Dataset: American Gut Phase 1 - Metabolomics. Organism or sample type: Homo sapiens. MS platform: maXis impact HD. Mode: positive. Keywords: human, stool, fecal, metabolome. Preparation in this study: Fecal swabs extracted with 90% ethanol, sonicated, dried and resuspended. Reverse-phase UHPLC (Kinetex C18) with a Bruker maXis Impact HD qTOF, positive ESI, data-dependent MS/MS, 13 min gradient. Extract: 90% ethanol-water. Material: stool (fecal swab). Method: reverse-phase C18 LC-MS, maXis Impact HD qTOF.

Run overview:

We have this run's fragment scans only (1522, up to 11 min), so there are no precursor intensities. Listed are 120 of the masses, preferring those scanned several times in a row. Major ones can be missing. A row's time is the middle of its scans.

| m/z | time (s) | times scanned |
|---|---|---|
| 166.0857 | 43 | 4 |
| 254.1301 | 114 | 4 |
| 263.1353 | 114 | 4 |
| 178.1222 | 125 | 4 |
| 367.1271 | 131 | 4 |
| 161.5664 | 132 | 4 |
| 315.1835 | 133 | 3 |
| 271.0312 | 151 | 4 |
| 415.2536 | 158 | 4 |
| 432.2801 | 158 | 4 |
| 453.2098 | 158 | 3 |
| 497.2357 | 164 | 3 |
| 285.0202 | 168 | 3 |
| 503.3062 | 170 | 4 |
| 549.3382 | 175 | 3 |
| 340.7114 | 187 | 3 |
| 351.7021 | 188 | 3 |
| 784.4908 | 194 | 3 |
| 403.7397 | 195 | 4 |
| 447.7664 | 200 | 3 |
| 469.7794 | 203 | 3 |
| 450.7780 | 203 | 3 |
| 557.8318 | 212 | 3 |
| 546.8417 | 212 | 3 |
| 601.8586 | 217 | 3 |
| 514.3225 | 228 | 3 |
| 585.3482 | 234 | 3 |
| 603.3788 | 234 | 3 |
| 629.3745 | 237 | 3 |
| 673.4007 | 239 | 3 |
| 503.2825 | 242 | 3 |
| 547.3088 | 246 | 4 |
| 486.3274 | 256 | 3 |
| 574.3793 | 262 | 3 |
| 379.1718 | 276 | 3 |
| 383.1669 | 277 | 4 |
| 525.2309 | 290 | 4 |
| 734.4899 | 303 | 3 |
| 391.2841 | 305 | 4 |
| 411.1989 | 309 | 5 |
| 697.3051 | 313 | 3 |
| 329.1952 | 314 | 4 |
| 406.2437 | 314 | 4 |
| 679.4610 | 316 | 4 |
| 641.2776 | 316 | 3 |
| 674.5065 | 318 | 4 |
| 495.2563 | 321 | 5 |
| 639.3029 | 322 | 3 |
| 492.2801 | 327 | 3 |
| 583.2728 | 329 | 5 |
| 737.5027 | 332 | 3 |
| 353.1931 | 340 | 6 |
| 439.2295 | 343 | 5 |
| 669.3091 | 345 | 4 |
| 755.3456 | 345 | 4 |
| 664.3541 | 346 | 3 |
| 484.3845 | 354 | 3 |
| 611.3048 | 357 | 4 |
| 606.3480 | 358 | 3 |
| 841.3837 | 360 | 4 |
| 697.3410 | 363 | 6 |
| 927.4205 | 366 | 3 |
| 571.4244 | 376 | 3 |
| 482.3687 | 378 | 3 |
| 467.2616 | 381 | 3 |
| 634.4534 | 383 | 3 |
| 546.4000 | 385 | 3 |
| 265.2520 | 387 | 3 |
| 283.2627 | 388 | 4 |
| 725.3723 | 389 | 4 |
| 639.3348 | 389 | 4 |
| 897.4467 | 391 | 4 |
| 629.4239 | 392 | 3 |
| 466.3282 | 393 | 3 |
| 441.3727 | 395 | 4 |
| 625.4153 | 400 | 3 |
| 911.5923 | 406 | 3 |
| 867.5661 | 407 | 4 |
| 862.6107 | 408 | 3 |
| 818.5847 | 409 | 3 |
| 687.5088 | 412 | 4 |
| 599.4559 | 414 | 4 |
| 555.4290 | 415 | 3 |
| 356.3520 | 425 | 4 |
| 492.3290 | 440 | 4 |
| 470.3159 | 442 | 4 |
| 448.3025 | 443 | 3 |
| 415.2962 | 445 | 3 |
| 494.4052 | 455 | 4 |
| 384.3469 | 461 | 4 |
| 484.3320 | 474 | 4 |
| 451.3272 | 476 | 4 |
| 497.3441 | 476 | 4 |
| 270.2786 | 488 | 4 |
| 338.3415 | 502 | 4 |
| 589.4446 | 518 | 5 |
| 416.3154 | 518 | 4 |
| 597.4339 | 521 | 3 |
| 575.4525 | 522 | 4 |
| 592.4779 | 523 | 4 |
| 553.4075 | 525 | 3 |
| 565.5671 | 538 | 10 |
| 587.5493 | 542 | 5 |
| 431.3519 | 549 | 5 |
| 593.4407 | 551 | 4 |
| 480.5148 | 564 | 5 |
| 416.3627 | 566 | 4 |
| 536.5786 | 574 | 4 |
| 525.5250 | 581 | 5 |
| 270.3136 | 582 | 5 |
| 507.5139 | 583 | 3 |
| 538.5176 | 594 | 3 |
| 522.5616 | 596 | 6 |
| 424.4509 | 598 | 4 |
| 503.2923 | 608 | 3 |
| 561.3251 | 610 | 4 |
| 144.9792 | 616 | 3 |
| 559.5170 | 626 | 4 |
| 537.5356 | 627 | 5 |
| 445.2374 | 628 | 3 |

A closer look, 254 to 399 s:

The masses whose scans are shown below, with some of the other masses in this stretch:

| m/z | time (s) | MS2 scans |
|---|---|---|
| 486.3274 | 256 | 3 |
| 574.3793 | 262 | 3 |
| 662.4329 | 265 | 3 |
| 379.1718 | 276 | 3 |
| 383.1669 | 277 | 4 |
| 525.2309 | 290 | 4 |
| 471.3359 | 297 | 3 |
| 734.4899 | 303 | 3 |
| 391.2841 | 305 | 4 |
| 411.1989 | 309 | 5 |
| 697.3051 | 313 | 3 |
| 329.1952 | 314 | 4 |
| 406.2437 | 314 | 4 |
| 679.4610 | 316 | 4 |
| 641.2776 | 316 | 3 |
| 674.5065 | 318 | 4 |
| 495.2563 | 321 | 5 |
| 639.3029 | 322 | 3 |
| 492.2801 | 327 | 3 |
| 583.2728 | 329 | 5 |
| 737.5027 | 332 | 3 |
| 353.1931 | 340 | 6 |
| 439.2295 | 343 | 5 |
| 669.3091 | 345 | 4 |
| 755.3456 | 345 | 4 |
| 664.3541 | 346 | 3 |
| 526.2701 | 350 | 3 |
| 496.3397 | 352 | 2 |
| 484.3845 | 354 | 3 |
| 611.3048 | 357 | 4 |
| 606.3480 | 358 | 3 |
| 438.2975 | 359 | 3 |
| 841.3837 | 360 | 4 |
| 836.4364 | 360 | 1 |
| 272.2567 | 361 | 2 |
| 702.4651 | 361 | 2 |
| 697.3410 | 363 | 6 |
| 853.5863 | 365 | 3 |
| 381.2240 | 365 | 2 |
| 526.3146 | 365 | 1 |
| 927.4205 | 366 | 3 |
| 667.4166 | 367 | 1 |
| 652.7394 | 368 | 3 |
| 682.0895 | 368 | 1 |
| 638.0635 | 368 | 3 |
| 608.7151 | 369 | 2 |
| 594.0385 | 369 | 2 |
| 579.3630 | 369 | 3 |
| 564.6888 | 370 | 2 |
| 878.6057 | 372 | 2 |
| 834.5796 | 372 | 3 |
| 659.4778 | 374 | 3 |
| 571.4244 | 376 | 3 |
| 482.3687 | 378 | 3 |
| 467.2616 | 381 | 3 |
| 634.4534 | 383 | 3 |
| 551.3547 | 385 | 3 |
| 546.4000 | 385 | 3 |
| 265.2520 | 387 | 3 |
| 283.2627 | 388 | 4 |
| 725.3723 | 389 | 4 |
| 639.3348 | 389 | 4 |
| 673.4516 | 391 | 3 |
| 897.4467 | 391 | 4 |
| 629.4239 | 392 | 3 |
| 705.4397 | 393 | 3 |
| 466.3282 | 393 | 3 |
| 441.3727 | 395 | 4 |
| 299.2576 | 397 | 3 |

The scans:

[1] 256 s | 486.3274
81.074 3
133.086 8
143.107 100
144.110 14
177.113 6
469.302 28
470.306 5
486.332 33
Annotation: C22H48NO10+; most likely C22H44O10 as [M+NH4]+. No structure assigned. Estimated probability 0.96.
Peak formulas, by exact mass: 486.332: C22H48NO10+ precursor; 469.302: C22H45O10+ (NH3 lost); 143.107: C8H15O2+; 133.086: C6H13O3+
Candidates for C22H44O10 [M+NH4]+, with the chance of each: CCCCCC(=O)OCCOCCOCCOCCOCCOCCOCCOCCO, p=0.45; not listed, p=0.55

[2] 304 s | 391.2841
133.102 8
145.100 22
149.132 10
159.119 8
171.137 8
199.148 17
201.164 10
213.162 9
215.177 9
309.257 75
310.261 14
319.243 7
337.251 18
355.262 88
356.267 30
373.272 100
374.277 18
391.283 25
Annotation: [M+H]+ of C24H38O4. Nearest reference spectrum 12-Ketolithocholic acid, CC(CCC(=O)O)C1CCC2C3CCC4CC(O)CCC4(C)C3CC(=O)C12C; the fit is partial, so an isomer is as likely.
Peak formulas, by exact mass: 391.283: C24H39O4+ precursor; 373.272: C24H37O3+ (H2O lost); 355.262: C24H35O2+ (2 H2O lost); 337.251: C24H33O+ (3 H2O lost); 319.243: C24H31+; 309.257: C23H33+; 213.162: C16H21+ (C8H18O4 lost); 201.164: C15H21+ (C9H18O4 lost); 199.148: C15H19+ (C9H20O4 lost); 149.132: C11H17+; 145.100: C11H13+

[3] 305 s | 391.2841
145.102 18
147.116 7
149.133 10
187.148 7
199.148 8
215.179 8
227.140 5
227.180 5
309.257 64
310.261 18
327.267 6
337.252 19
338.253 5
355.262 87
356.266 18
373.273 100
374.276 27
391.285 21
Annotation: Level 3: C24H38O4 | [M+H]+ | 12-Ketolithocholic acid or isomer | CC(CCC(=O)O)C1CCC2C3CCC4CC(O)CCC4(C)C3CC(=O)C12C.
Peak formulas, by exact mass: 391.285: C24H39O4+ precursor; 373.273: C24H37O3+ (H2O lost); 355.262: C24H35O2+ (2 H2O lost); 337.252: C24H33O+ (3 H2O lost); 327.267: C23H35O+ (CH2O2 + H2O lost); 309.257: C23H33+; 227.180: C17H23+ (C7H16O4 lost); 215.179: C16H23+ (C8H16O4 lost); 199.148: C15H19+ (C9H20O4 lost); 149.133: C11H17+

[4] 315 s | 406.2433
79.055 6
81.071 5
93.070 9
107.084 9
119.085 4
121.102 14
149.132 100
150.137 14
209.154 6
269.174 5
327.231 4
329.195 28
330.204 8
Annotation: C19H36NO8+; most likely C19H32O8 as [M+NH4]+. No structure assigned. Estimated probability 0.96.
Peak formulas, by exact mass: 329.195: C17H29O6+ (C2H7NO2 lost); 269.174: C15H25O4+ (C4H11NO4 lost); 209.154: C13H21O2+ (C6H15NO6 lost); 149.132: C11H17+; 121.102: C9H13+; 93.070: C7H9+

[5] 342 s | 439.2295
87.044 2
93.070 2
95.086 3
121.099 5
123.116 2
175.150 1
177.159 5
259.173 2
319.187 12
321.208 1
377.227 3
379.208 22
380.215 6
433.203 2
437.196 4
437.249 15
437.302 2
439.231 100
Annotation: C21H36NaO8+; most likely C21H36O8 as [M+Na]+. No structure assigned. Estimated probability 0.93. Class: Carboxylic acids and derivatives.
Peak formulas, by exact mass: 439.231: C21H36NaO8+ precursor; 379.208: C19H32NaO6+ (C2H4O2 lost); 377.227: C20H34NaO5+ (CH2O3 lost); 319.187: C17H28NaO4+ (C4H8O4 lost); 123.116: C9H15+; 95.086: C7H11+; 93.070: C7H9+; 87.044: C4H7O2+

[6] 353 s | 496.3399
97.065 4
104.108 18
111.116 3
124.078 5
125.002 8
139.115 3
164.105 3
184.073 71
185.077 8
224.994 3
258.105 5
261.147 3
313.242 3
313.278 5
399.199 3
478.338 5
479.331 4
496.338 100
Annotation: LPC 16:0, C24H50NO7P, [M+H]+; lysophosphatidylcholine by its class-specific fragments.
Peak formulas, by exact mass: 496.338: C24H51NO7P+ precursor; 261.147: C16H21O3+; 184.073: C5H15NO4P+; 104.108: C5H14NO+; 97.065: C6H9O+

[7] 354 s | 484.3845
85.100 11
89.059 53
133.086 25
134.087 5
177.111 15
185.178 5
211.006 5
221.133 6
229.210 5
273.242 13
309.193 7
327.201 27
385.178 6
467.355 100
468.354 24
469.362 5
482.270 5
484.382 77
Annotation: Composition C24H54NO8+; not identified further. Estimated probability 0.99. Class: Organooxygen compounds.
Peak formulas, by exact mass: 484.382: C24H54NO8+ precursor; 468.354: C23H50NO8+ (CH4 lost); 467.355: C24H51O8+ (NH3 lost); 327.201: C14H31O8+ (C10H23N lost); 177.111: C8H17O4+; 133.086: C6H13O3+; 89.059: C4H9O2+; 85.100: C6H13+

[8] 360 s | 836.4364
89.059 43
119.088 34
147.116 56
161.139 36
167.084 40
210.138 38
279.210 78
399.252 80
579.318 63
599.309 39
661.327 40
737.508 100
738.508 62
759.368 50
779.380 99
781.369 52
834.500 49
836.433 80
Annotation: By mass alone: 161.139 C6H17N4O+, 147.116 C11H15+, 89.059 C4H9O2+. No formula scored well. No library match.

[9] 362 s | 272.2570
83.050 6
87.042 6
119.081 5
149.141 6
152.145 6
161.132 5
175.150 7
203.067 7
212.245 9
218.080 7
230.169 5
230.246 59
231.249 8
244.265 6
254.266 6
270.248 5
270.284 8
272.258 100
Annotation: Composition C16H34NO2+; not identified further. This scan alone may not settle the call. Estimated probability 0.96.
Peak formulas, by exact mass: 272.258: C16H34NO2+ precursor; 230.246: C14H32NO+ (C2H2O lost); 83.050: C5H7O+

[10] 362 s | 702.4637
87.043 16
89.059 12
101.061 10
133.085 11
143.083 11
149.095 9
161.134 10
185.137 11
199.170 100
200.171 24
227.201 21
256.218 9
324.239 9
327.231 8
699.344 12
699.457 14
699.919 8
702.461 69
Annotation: Best ion formula, uncertain: C33H68NO14+. Estimated probability 0.58.
Peak formulas, by exact mass: 702.461: C33H68NO14+ precursor; 327.231: C22H31O2+; 324.239: C15H34NO6+; 227.201: C14H27O2+; 199.170: C12H23O2+; 149.095: C10H13O+; 133.085: C6H13O3+; 89.059: C4H9O2+; 87.043: C4H7O2+
Candidates for C33H64O14 [M+NH4]+, with the chance of each: CCCCCCCCCC(=O)OCCOCCOCCOCCOCCOCCOCCOCCOCCOCCOCC(=O)OC, p=0.04; CCCCCCCCCC(=O)OCCOCCOCCOCCOCCOCCOCCOCCOCCOCCOCCC(=O)O, p=0.04; CCCCCCCCCCCC(=O)OCCOCCOC(OCCOCCO)C1OCC(OCCOCCO)C1OCCOCCO, p=0.03; not listed, p=0.89

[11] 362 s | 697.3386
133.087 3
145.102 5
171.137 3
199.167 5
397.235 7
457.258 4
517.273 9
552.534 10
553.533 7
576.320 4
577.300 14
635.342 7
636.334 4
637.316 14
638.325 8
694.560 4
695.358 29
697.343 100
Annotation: Best ion formula, uncertain: C33H54NaO14+. This scan alone may not settle the call.

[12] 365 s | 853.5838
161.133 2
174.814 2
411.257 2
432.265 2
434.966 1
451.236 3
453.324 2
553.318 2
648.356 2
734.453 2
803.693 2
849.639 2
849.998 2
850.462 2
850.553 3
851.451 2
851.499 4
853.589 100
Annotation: Best ion formula, uncertain: C42H86NaO15+. Another ion of the same compound would help confirm this.

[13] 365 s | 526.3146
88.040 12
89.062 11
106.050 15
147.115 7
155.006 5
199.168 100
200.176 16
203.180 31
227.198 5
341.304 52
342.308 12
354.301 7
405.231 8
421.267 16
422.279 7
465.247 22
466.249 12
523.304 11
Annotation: Tentatively the lipid LPS 18:0 (C24H48NO9P, [M+H]+). Estimated probability 0.51.
Peak formulas, by exact mass: 354.301: C21H40NO3+ (C3H9O6P lost); 341.304: C21H41O3+ (C3H8NO6P lost); 203.180: C15H23+; 199.168: C12H23O2+; 106.050: C3H8NO3+; 88.040: C3H6NO2+

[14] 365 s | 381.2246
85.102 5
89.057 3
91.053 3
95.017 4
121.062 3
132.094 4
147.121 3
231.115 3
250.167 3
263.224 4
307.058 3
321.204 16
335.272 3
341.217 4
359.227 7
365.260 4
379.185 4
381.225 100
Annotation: Best ion formula, uncertain: C19H34NaO6+.

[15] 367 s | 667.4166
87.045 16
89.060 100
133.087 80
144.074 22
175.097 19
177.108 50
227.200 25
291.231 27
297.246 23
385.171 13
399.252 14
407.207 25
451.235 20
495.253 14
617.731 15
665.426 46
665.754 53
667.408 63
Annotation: By mass alone: 133.087 C6H13O3+, 89.060 C4H9O2+. No formula scored well. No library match.

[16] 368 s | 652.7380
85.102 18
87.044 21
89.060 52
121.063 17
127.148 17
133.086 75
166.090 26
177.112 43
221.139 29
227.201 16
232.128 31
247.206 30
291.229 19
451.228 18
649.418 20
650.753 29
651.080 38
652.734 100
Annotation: By mass alone: 133.086 C6H13O3+, 127.148 C9H19+, 89.060 C4H9O2+, 87.044 C4H7O2+. No formula scored well. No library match.

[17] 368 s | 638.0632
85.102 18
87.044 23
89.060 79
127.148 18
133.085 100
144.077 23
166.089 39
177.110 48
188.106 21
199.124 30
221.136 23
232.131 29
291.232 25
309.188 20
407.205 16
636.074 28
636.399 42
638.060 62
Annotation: By mass alone: 127.148 C9H19+, 89.060 C4H9O2+, 87.044 C4H7O2+, 85.102 C6H13+. No formula scored well. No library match.

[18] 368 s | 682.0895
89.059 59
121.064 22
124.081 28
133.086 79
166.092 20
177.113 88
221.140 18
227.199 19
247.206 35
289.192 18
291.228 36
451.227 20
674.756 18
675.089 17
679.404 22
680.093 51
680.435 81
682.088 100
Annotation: By mass alone: 133.086 C6H13O3+, 89.059 C4H9O2+. No formula scored well. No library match.

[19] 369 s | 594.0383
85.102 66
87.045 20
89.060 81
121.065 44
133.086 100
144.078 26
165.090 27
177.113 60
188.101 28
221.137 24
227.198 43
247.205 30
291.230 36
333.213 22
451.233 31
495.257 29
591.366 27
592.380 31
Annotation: By mass alone: 133.086 C6H13O3+, 121.065 C8H9O+, 89.060 C4H9O2+, 87.045 C4H7O2+, 85.102 C6H13+. No formula scored well. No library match.

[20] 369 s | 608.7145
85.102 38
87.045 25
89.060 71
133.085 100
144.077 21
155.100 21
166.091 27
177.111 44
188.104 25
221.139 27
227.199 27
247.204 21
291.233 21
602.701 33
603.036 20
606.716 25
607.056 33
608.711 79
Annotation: By mass alone: 89.060 C4H9O2+, 87.045 C4H7O2+. No formula scored well. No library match.

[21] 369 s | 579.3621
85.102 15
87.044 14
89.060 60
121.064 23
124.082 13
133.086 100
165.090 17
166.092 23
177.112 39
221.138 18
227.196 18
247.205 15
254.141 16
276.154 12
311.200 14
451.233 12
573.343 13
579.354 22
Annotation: By mass alone: 89.060 C4H9O2+, 87.044 C4H7O2+, 85.102 C6H13+. No formula scored well. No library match.

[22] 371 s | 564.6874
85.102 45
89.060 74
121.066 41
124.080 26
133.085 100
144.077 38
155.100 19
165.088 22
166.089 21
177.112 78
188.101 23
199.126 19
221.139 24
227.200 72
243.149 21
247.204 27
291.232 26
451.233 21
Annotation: By mass alone: 89.060 C4H9O2+, 85.102 C6H13+. No formula scored well. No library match.

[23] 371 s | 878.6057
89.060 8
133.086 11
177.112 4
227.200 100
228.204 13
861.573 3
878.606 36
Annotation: [M+NH4]+ of C42H84O17; probably CCCCCCCCCCCC(=O)OCCOCCOCCOCCOCCOCCOCCOCCOCCOCCOCCOCCOCCOCCOCCO or a near isomer. Estimated probability 0.76. Class: Fatty Acyls.
Peak formulas, by exact mass: 878.606: C42H88NO17+ precursor; 227.200: C14H27O2+; 177.112: C8H17O4+; 133.086: C6H13O3+; 89.060: C4H9O2+

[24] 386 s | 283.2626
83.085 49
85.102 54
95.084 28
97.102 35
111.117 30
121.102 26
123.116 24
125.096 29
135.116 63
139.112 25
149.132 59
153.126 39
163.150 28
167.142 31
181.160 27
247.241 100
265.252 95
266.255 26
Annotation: Composition C18H35O2+; not identified further. Estimated probability 1.00.
Peak formulas, by exact mass: 265.252: C18H33O+ (H2O lost); 247.241: C18H31+ (2 H2O lost); 167.142: C11H19O+ (C7H16O lost); 153.126: C10H17O+ (C8H18O lost); 149.132: C11H17+; 139.112: C9H15O+ (C9H20O lost); 135.116: C10H15+; 125.096: C8H13O+ (C10H22O lost); 123.116: C9H15+ (C9H20O2 lost); 111.117: C8H15+ (C10H20O2 lost); 97.102: C7H13+ (C11H22O2 lost); 85.102: C6H13+ (C12H22O2 lost); 83.085: C6H11+

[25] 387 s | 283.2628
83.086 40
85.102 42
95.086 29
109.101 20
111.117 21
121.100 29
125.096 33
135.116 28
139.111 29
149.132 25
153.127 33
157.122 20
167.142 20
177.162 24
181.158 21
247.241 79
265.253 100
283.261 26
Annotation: Composition C18H35O2+; not identified further. Estimated probability 1.00.
Peak formulas, by exact mass: 283.261: C18H35O2+ precursor; 265.253: C18H33O+ (H2O lost); 247.241: C18H31+ (2 H2O lost); 181.158: C12H21O+ (C6H14O lost); 167.142: C11H19O+ (C7H16O lost); 157.122: C9H17O2+ (C9H18 lost); 153.127: C10H17O+ (C8H18O lost); 149.132: C11H17+; 139.111: C9H15O+ (C9H20O lost); 135.116: C10H15+; 125.096: C8H13O+ (C10H22O lost); 121.100: C9H13+; 111.117: C8H15+ (C10H20O2 lost); 109.101: C8H13+ (C10H22O2 lost); 95.086: C7H11+ (C11H24O2 lost); 85.102: C6H13+ (C12H22O2 lost); 83.086: C6H11+

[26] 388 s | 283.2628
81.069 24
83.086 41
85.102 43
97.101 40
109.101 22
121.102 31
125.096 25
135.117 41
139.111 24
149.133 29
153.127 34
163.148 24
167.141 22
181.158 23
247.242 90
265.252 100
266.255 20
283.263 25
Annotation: Composition C18H35O2+; not identified further. Estimated probability 1.00.
Peak formulas, by exact mass: 283.263: C18H35O2+ precursor; 265.252: C18H33O+ (H2O lost); 247.242: C18H31+ (2 H2O lost); 181.158: C12H21O+ (C6H14O lost); 153.127: C10H17O+ (C8H18O lost); 149.133: C11H17+; 139.111: C9H15O+ (C9H20O lost); 135.117: C10H15+; 125.096: C8H13O+ (C10H22O lost); 121.102: C9H13+; 109.101: C8H13+ (C10H22O2 lost); 97.101: C7H13+ (C11H22O2 lost); 85.102: C6H13+ (C12H22O2 lost); 83.086: C6H11+; 81.069: C6H9+

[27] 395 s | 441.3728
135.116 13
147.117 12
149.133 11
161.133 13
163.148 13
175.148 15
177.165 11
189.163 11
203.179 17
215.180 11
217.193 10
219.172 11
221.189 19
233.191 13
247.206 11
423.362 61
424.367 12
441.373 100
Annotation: Composition C30H49O2+; not identified further. Estimated probability 1.00. Class: Prenol lipids.
Peak formulas, by exact mass: 441.373: C30H49O2+ precursor; 423.362: C30H47O+ (H2O lost); 247.206: C17H27O+ (C13H22O lost); 233.191: C16H25O+; 221.189: C15H25O+; 215.180: C16H23+; 203.179: C15H23+; 189.163: C14H21+; 175.148: C13H19+; 163.148: C12H19+; 149.133: C11H17+; 147.117: C11H15+; 135.116: C10H15+

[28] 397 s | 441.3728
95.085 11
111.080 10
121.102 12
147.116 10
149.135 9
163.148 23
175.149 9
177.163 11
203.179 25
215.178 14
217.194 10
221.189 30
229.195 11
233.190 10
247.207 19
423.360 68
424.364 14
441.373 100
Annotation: Composition C30H49O2+; not identified further. Estimated probability 1.00.
Peak formulas, by exact mass: 441.373: C30H49O2+ precursor; 423.360: C30H47O+ (H2O lost); 247.207: C17H27O+ (C13H22O lost); 233.190: C16H25O+; 229.195: C17H25+; 221.189: C15H25O+; 217.194: C16H25+; 215.178: C16H23+; 203.179: C15H23+; 177.163: C13H21+; 175.149: C13H19+; 163.148: C12H19+; 147.116: C11H15+; 121.102: C9H13+; 111.080: C7H11O+; 95.085: C7H11+

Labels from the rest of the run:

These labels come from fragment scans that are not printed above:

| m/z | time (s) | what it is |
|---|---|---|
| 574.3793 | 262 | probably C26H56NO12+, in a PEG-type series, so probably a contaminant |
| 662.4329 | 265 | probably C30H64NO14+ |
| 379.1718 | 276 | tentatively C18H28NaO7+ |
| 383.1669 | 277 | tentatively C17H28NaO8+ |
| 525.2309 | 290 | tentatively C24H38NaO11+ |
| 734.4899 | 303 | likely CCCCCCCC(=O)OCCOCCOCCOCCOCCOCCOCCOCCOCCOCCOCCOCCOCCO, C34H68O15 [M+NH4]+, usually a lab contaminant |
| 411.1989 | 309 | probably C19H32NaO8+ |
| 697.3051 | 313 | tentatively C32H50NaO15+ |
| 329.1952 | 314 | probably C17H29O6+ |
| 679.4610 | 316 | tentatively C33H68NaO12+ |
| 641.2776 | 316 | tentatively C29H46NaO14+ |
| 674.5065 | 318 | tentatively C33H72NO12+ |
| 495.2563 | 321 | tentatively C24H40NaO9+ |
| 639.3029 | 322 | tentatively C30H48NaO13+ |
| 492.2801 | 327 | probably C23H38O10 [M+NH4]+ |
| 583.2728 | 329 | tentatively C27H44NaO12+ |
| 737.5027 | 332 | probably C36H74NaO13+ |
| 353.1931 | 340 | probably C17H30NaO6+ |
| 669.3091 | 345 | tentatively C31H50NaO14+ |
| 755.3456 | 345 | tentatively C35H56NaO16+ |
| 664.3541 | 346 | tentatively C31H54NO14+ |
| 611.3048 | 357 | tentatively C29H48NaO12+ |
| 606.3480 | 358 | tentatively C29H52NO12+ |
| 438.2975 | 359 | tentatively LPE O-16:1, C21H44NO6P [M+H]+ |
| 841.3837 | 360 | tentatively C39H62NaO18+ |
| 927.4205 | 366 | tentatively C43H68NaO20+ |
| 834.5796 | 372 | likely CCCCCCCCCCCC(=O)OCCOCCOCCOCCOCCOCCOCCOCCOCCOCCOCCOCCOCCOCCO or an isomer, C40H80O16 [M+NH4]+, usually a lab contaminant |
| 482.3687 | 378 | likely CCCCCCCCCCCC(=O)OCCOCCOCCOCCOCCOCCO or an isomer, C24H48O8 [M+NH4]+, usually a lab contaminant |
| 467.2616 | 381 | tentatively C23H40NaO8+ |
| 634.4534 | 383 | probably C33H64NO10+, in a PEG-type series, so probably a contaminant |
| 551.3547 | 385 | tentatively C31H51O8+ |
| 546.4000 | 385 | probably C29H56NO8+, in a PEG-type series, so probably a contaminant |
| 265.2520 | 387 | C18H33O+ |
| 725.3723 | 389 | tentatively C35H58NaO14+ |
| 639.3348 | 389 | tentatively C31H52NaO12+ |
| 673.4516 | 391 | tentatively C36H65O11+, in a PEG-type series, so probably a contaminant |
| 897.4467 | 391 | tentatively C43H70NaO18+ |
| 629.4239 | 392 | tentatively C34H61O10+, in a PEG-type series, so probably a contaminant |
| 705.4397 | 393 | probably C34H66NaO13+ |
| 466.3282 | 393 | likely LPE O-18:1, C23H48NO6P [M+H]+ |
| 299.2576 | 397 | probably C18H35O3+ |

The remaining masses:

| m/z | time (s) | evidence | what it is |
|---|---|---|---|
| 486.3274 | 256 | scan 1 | probably C22H44O10 [M+NH4]+, in a PEG-type series, so probably a contaminant |
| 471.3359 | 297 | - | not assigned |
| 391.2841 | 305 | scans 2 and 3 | tentatively 12-Ketolithocholic acid or an isomer, C24H38O4 [M+H]+ |
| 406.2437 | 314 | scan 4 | probably C19H32O8 [M+NH4]+ |
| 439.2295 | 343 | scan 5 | probably C21H36O8 [M+Na]+ |
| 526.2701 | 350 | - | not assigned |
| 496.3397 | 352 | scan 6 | LPC 16:0, C24H50NO7P [M+H]+ |
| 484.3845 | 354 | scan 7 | C24H54NO8+ |
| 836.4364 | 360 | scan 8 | not assigned |
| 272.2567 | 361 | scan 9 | probably C16H34NO2+ |
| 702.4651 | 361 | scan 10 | tentatively C33H68NO14+ |
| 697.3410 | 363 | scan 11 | tentatively C33H54NaO14+ |
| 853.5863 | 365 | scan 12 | tentatively C42H86NaO15+ |
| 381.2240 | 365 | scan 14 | tentatively C19H34NaO6+ |
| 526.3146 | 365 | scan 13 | tentatively LPS 18:0, C24H48NO9P [M+H]+ |
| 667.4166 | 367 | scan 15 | not assigned |
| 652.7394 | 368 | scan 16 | not assigned |
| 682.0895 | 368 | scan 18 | not assigned |
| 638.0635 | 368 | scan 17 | not assigned |
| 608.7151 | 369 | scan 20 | not assigned |
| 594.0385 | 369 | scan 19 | not assigned |
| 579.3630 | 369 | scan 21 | not assigned |
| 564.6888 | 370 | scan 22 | not assigned |
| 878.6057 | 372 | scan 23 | likely CCCCCCCCCCCC(=O)OCCOCCOCCOCCOCCOCCOCCOCCOCCOCCOCCOCCOCCOCCOCCO or an isomer, C42H84O17 [M+NH4]+, usually a lab contaminant |
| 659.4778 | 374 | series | likely an ethoxylated polymer, one of a series with steps of C2H4O |
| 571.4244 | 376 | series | likely an ethoxylated polymer, one of a series with steps of C2H4O |
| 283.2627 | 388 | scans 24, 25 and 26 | C18H35O2+ |
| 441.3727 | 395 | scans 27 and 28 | C30H49O2+ |